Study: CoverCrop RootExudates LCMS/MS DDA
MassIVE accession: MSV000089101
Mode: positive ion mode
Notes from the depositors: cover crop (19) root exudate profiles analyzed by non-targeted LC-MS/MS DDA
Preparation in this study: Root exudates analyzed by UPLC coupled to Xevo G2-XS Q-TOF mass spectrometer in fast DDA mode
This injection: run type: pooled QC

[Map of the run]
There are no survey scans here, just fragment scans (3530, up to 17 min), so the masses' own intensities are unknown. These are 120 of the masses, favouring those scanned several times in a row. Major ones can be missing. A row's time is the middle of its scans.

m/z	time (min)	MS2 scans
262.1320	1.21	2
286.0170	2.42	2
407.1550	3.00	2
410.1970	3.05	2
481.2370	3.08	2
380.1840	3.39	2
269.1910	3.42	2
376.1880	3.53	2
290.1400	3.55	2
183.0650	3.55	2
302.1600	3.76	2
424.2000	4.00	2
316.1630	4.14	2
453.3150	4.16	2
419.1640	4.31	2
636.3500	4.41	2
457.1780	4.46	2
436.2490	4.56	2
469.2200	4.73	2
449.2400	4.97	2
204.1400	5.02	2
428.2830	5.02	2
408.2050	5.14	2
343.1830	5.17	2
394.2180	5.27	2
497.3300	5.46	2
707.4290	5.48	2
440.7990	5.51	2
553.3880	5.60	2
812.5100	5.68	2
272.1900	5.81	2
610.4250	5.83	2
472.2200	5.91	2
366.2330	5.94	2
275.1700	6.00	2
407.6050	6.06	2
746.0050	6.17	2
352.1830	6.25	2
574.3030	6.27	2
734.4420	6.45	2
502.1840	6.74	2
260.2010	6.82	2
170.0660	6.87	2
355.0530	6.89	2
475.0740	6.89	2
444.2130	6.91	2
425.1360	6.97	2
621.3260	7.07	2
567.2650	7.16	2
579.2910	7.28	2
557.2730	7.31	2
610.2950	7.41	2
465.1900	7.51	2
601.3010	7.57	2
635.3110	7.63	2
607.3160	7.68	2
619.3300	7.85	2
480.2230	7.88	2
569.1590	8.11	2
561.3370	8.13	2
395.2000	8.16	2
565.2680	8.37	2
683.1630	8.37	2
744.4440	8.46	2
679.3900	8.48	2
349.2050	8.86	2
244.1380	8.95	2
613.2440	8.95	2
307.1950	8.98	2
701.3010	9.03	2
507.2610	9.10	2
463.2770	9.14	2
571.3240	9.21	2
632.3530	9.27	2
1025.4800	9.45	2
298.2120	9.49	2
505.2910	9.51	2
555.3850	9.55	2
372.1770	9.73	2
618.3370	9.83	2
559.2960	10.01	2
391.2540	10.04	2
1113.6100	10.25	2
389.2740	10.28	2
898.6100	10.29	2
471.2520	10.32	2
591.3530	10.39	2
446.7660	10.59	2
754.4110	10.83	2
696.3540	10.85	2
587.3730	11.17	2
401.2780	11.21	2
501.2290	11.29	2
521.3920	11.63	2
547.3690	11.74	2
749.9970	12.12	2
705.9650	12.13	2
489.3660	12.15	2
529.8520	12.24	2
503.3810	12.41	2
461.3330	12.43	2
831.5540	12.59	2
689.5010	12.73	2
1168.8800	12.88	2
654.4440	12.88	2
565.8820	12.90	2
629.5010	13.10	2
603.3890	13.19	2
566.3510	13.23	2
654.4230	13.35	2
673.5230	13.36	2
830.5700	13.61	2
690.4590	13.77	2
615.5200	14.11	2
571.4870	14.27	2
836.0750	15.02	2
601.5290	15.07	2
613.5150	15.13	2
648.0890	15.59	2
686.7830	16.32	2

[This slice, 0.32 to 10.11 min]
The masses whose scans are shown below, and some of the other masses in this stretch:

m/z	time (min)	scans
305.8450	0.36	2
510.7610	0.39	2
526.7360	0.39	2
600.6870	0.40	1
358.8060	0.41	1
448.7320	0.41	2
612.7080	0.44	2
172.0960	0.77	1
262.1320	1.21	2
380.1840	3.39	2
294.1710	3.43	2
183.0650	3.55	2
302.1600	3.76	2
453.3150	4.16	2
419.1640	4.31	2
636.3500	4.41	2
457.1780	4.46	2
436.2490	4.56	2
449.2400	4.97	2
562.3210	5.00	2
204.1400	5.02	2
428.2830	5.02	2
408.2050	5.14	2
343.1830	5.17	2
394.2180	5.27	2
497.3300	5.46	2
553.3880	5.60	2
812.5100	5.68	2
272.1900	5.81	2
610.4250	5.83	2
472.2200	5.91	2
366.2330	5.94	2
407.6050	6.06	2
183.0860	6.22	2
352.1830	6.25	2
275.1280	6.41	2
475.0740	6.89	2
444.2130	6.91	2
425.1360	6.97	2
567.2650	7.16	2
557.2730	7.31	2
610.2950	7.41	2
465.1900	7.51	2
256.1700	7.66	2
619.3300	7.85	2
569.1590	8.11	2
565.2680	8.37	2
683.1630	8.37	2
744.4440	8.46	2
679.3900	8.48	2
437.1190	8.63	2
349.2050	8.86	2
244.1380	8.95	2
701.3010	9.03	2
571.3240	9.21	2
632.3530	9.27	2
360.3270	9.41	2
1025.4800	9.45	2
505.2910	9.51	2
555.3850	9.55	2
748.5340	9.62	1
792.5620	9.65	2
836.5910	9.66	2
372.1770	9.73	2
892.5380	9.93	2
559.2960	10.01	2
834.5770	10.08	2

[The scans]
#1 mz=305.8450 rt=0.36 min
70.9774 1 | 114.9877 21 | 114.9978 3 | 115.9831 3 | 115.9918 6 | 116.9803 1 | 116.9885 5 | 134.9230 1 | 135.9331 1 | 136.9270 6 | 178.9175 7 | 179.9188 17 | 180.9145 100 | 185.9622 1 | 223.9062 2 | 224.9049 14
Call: Reads as inorganic or metal-containing ion.

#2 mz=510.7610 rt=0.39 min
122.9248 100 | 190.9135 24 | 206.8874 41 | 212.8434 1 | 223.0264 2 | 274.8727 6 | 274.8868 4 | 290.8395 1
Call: Reads as inorganic or metal-containing ion.

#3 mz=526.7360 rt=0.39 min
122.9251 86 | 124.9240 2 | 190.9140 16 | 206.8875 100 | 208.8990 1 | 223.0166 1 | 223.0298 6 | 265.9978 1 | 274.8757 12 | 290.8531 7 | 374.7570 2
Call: Reads as inorganic or metal-containing ion.

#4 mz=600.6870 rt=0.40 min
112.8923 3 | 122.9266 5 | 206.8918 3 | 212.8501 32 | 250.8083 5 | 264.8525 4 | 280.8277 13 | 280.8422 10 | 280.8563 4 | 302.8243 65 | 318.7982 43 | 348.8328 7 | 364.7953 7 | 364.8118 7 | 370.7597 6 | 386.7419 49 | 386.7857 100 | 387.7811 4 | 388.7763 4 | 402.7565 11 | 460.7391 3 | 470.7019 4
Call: Reads as inorganic or metal-containing ion.

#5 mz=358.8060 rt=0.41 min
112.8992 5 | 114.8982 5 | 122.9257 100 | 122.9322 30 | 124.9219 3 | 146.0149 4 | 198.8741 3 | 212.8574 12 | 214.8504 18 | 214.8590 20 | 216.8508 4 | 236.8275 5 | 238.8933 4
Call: Reads as inorganic or metal-containing ion.

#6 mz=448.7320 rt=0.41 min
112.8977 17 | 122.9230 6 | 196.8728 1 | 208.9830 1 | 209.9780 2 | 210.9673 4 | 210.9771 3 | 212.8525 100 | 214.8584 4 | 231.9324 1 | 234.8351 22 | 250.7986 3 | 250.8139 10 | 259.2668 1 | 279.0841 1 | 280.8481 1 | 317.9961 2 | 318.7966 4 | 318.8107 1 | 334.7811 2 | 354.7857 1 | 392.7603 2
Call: Reads as inorganic or metal-containing ion.

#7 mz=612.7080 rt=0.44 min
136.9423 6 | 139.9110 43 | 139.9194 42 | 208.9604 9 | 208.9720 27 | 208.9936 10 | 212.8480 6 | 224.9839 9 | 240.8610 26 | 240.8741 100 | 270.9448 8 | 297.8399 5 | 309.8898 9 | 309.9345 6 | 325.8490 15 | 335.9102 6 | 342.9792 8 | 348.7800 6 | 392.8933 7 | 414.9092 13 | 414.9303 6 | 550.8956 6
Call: Reads as inorganic or metal-containing ion.

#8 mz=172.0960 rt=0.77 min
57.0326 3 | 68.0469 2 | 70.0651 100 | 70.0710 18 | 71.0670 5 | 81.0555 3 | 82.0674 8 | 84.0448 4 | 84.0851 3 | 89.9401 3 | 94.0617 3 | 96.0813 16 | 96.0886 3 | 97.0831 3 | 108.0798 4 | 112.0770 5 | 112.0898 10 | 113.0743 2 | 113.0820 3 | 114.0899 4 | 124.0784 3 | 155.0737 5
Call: Ion C8H14NO3+, likely [M+H]+ of C8H13NO3; structure open.
Peaks: 112.0770: C6H10NO+ (loss of C2H4O2) | 108.0798: C7H10N+ (loss of CH2O2 + H2O) | 96.0813: C6H10N+ (loss of C2H4O3) | 84.0448: C4H6NO+ (loss of C4H8O2) | 70.0651: C4H8N+

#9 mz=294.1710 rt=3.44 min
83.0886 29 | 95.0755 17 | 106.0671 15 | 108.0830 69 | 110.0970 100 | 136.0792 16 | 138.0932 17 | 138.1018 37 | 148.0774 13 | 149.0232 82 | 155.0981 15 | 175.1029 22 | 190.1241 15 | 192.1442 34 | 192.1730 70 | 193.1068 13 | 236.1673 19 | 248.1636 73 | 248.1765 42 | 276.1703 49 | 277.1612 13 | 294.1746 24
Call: Tentative composition C16H24NO4+. Much of the strong signal is not assigned to this ion.

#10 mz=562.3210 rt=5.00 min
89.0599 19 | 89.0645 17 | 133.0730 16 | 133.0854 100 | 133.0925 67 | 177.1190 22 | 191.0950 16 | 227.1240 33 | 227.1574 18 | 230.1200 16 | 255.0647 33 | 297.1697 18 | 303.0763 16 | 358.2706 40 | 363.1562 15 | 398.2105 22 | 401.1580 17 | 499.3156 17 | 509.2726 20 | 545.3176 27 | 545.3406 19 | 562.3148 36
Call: Tentative composition C27H48NO11+. This spectrum alone may not be enough to confirm it.
Peaks: 509.2726: C27H41O9+ (loss of 2 H2O + NH3) | 297.1697: C16H25O5+ | 255.0647: C15H11O4+ | 133.0854: C6H13O3+ | 89.0599: C4H9O2+

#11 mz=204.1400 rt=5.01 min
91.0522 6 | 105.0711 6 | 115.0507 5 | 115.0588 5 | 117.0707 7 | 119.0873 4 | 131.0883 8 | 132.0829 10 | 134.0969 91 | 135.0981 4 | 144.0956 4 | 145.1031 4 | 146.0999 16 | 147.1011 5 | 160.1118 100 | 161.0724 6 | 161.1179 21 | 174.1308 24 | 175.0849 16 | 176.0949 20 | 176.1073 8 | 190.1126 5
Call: Tentative composition C13H18NO+.
Peaks: 176.1073: C11H14NO+ (loss of C2H4) | 160.1118: C11H14N+ (loss of C2H4O) | 134.0969: C9H12N+ (loss of C4H6O) | 117.0707: C9H9+ (loss of C4H9NO) | 105.0711: C8H9+ (loss of C5H9NO)

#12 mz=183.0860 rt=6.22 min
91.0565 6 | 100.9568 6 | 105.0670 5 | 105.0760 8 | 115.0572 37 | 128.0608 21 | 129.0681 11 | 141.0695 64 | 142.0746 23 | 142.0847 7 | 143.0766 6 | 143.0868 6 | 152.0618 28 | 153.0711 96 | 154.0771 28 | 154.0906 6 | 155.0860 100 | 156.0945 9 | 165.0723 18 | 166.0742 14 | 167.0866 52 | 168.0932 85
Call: Tentative composition C6H15O6+. Much of the strong signal is not assigned to this ion.

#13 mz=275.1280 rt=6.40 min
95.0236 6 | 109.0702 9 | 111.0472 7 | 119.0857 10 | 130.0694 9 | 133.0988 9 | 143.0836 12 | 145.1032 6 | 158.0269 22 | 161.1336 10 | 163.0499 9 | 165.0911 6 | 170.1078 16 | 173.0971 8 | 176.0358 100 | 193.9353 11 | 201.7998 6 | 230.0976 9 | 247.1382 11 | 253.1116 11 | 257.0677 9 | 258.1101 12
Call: Tentative composition C16H19O4+. This scan alone may not settle the call. Much of the strong signal is not assigned to this ion.

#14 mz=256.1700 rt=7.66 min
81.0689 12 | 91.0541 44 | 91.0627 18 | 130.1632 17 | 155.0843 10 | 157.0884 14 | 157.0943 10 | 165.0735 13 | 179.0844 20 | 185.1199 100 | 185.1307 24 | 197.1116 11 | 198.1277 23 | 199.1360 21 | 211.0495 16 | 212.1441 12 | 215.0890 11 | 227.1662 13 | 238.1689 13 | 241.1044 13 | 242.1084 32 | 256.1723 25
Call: Tentative composition C17H22NO+.
Peaks: 256.1723: precursor | 212.1441: C15H18N+ (loss of C2H4O) | 198.1277: C14H16N+ (loss of C3H6O) | 185.1307: C14H17+ (loss of C3H5NO) | 179.0844: C14H11+ | 155.0843: C12H11+ | 91.0541: C7H7+ | 81.0689: C6H9+

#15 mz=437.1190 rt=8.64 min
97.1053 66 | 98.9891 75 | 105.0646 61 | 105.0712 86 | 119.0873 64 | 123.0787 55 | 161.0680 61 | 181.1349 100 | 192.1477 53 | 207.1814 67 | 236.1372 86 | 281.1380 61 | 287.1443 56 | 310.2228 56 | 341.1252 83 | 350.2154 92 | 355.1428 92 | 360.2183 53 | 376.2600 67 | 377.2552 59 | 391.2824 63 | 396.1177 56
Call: Tentative composition C23H21N2O5S+.

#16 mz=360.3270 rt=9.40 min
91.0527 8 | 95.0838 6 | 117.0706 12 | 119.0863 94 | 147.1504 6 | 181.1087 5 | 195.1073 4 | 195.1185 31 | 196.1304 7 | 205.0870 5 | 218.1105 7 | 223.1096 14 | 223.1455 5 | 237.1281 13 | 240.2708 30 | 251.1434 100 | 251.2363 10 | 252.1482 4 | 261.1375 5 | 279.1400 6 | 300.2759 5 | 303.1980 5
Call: Tentative composition C24H42NO+. This spectrum alone may not be enough to confirm it.

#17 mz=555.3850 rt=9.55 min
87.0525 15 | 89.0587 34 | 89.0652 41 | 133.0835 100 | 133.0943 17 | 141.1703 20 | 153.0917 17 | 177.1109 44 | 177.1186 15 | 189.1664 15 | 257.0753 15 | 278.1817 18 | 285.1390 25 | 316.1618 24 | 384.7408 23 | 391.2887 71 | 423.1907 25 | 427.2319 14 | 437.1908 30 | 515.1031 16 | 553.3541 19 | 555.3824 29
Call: Tentative composition C31H55O8+. This scan alone may not settle the call. Much of the strong signal is not assigned to this ion.

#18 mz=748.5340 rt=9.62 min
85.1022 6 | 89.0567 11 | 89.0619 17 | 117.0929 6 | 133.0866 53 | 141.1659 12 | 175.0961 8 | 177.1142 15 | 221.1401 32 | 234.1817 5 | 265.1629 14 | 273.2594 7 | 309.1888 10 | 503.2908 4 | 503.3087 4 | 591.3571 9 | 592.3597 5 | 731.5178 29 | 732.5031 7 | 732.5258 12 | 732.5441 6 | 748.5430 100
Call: Tentative composition C36H78NO14+. Likely class: Organooxygen compounds. This scan alone may not settle the call.
Peaks: 748.5430: precursor | 731.5178: C36H75O14+ (loss of NH3) | 592.3597: C25H54NO14+ | 591.3571: C26H55O14+ | 503.3087: C22H47O12+ | 309.1888: C14H29O7+ | 273.2594: C20H33+ | 265.1629: C12H25O6+ | 221.1401: C10H21O5+ | 175.0961: C8H15O4+ | 133.0866: C6H13O3+ | 85.1022: C6H13+

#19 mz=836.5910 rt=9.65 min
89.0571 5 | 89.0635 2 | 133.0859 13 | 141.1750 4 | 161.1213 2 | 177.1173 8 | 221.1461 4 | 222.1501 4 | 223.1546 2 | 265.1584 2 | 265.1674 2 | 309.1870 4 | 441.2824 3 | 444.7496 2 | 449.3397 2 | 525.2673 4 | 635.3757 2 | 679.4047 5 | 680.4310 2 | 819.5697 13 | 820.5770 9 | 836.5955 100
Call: Tentative composition C40H86NO16+.
Peaks: 836.5955: precursor | 819.5697: C40H83O16+ (loss of NH3) | 679.4047: C30H63O16+ | 449.3397: C31H45O2+ | 309.1870: C21H25O2+ | 265.1584: C19H21O+ | 222.1501: C13H20NO2+ | 133.0859: C6H13O3+

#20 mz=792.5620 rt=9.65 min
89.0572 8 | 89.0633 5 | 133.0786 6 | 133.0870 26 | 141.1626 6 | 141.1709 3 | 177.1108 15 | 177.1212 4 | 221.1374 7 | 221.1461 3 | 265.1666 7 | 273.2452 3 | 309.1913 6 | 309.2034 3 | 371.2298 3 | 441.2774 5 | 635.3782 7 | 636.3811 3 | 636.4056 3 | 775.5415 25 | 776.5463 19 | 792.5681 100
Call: Ion C38H82NO15+, likely [M+NH4]+ of C38H78O15; structure open.
Ranked candidates for C38H78O15 [M+NH4]+: CCCCCCCCCCOCCOCCOCCOCCOCCOCCOCCOCCOCCOCCOCCOCCOCCOCCO: 0.42 | other: 0.58
Peaks: 792.5681: precursor | 775.5415: C38H79O15+ (loss of NH3) | 371.2298: C16H35O9+ | 309.2034: C18H29O4+ | 309.1913: C14H29O7+ | 265.1666: C12H25O6+ | 221.1374: C10H21O5+ | 177.1108: C8H17O4+ | 141.1626: C10H21+ | 133.0870: C6H13O3+

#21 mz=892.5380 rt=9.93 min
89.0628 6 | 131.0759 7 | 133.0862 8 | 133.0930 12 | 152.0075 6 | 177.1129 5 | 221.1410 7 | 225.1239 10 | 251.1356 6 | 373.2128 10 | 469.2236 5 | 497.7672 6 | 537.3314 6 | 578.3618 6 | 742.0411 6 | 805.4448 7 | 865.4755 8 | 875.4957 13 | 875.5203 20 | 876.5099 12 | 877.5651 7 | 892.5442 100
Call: Tentative composition C48H78NO14+. Another ion of the same compound would help confirm this.
Peaks: 892.5442: precursor | 876.5099: C47H74NO14+ (loss of CH4) | 875.5203: C48H75O14+ (loss of NH3) | 805.4448: C43H65O14+ (loss of C5H13N) | 537.3314: C26H49O11+ | 373.2128: C26H29O2+

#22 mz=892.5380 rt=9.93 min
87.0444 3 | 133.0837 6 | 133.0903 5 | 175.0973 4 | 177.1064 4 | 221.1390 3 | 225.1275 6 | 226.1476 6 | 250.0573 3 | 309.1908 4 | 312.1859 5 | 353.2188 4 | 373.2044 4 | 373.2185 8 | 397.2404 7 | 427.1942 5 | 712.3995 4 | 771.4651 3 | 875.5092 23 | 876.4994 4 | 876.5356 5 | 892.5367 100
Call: Tentative composition C48H78NO14+. Another ion of the same compound would help confirm this.
Peaks: 892.5367: precursor | 875.5092: C48H75O14+ (loss of NH3) | 771.4651: C44H67O11+ | 353.2188: C16H33O8+ | 309.1908: C14H29O7+ | 250.0573: C8H12NO8+ | 225.1275: C16H17O+ | 175.0973: C8H15O4+ | 87.0444: C4H7O2+

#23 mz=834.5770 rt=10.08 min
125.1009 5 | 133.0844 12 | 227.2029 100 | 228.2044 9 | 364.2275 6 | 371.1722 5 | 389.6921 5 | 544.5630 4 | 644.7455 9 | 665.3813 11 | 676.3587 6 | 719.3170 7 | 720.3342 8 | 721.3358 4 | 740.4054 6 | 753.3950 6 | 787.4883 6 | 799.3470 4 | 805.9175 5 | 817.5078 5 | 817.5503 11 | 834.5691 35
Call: Tentative composition C40H84NO16+. This scan alone may not settle the call.

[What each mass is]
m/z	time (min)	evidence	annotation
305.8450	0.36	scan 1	probably an inorganic or metal-containing ion
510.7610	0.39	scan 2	probably an inorganic or metal-containing ion
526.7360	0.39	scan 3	probably an inorganic or metal-containing ion
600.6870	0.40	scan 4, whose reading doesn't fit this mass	unassigned
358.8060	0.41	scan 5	probably an inorganic or metal-containing ion
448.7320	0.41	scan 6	probably an inorganic or metal-containing ion
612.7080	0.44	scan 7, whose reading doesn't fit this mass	unassigned
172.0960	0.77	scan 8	probably C8H13NO3 [M+H]+
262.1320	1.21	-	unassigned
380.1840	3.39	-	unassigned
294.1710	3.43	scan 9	tentatively C16H24NO4+ (the spectrum may be mixed)
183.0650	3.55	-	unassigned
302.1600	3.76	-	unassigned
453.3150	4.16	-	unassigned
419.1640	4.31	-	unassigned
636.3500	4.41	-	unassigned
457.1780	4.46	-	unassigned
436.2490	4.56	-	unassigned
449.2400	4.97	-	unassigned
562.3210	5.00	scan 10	tentatively C27H48NO11+
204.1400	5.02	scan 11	tentatively C13H18NO+
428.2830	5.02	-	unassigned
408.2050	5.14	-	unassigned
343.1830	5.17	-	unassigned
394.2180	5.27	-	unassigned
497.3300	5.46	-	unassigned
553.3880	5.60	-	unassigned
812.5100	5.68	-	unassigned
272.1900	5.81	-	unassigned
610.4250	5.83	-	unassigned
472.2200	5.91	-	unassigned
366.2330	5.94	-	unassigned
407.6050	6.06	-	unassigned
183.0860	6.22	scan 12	tentatively C6H15O6+ (the spectrum may be mixed)
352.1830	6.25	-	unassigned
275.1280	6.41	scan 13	tentatively C16H19O4+ (the spectrum may be mixed)
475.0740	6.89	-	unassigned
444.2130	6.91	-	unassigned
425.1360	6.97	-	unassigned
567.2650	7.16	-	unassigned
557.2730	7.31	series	likely a PEG-type polymer or detergent, in a series 44.026 Da apart in neutral mass
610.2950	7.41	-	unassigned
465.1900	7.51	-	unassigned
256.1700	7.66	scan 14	tentatively C17H22NO+
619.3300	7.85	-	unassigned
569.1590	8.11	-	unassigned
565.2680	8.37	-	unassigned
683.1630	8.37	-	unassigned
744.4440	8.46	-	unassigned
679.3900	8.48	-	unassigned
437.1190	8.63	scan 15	tentatively C23H21N2O5S+
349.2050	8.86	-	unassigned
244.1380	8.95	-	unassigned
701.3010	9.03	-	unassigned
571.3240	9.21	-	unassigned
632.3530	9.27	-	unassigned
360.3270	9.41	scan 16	tentatively C24H42NO+
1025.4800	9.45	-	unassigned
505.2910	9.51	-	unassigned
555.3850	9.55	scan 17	tentatively C31H55O8+ (the spectrum may be mixed)
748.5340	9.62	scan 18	tentatively C36H78NO14+
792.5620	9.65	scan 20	probably C38H78O15 [M+NH4]+
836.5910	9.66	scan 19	tentatively C40H86NO16+
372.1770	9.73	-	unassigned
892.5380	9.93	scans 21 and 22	tentatively C48H78NO14+
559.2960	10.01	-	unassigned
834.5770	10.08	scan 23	tentatively C40H84NO16+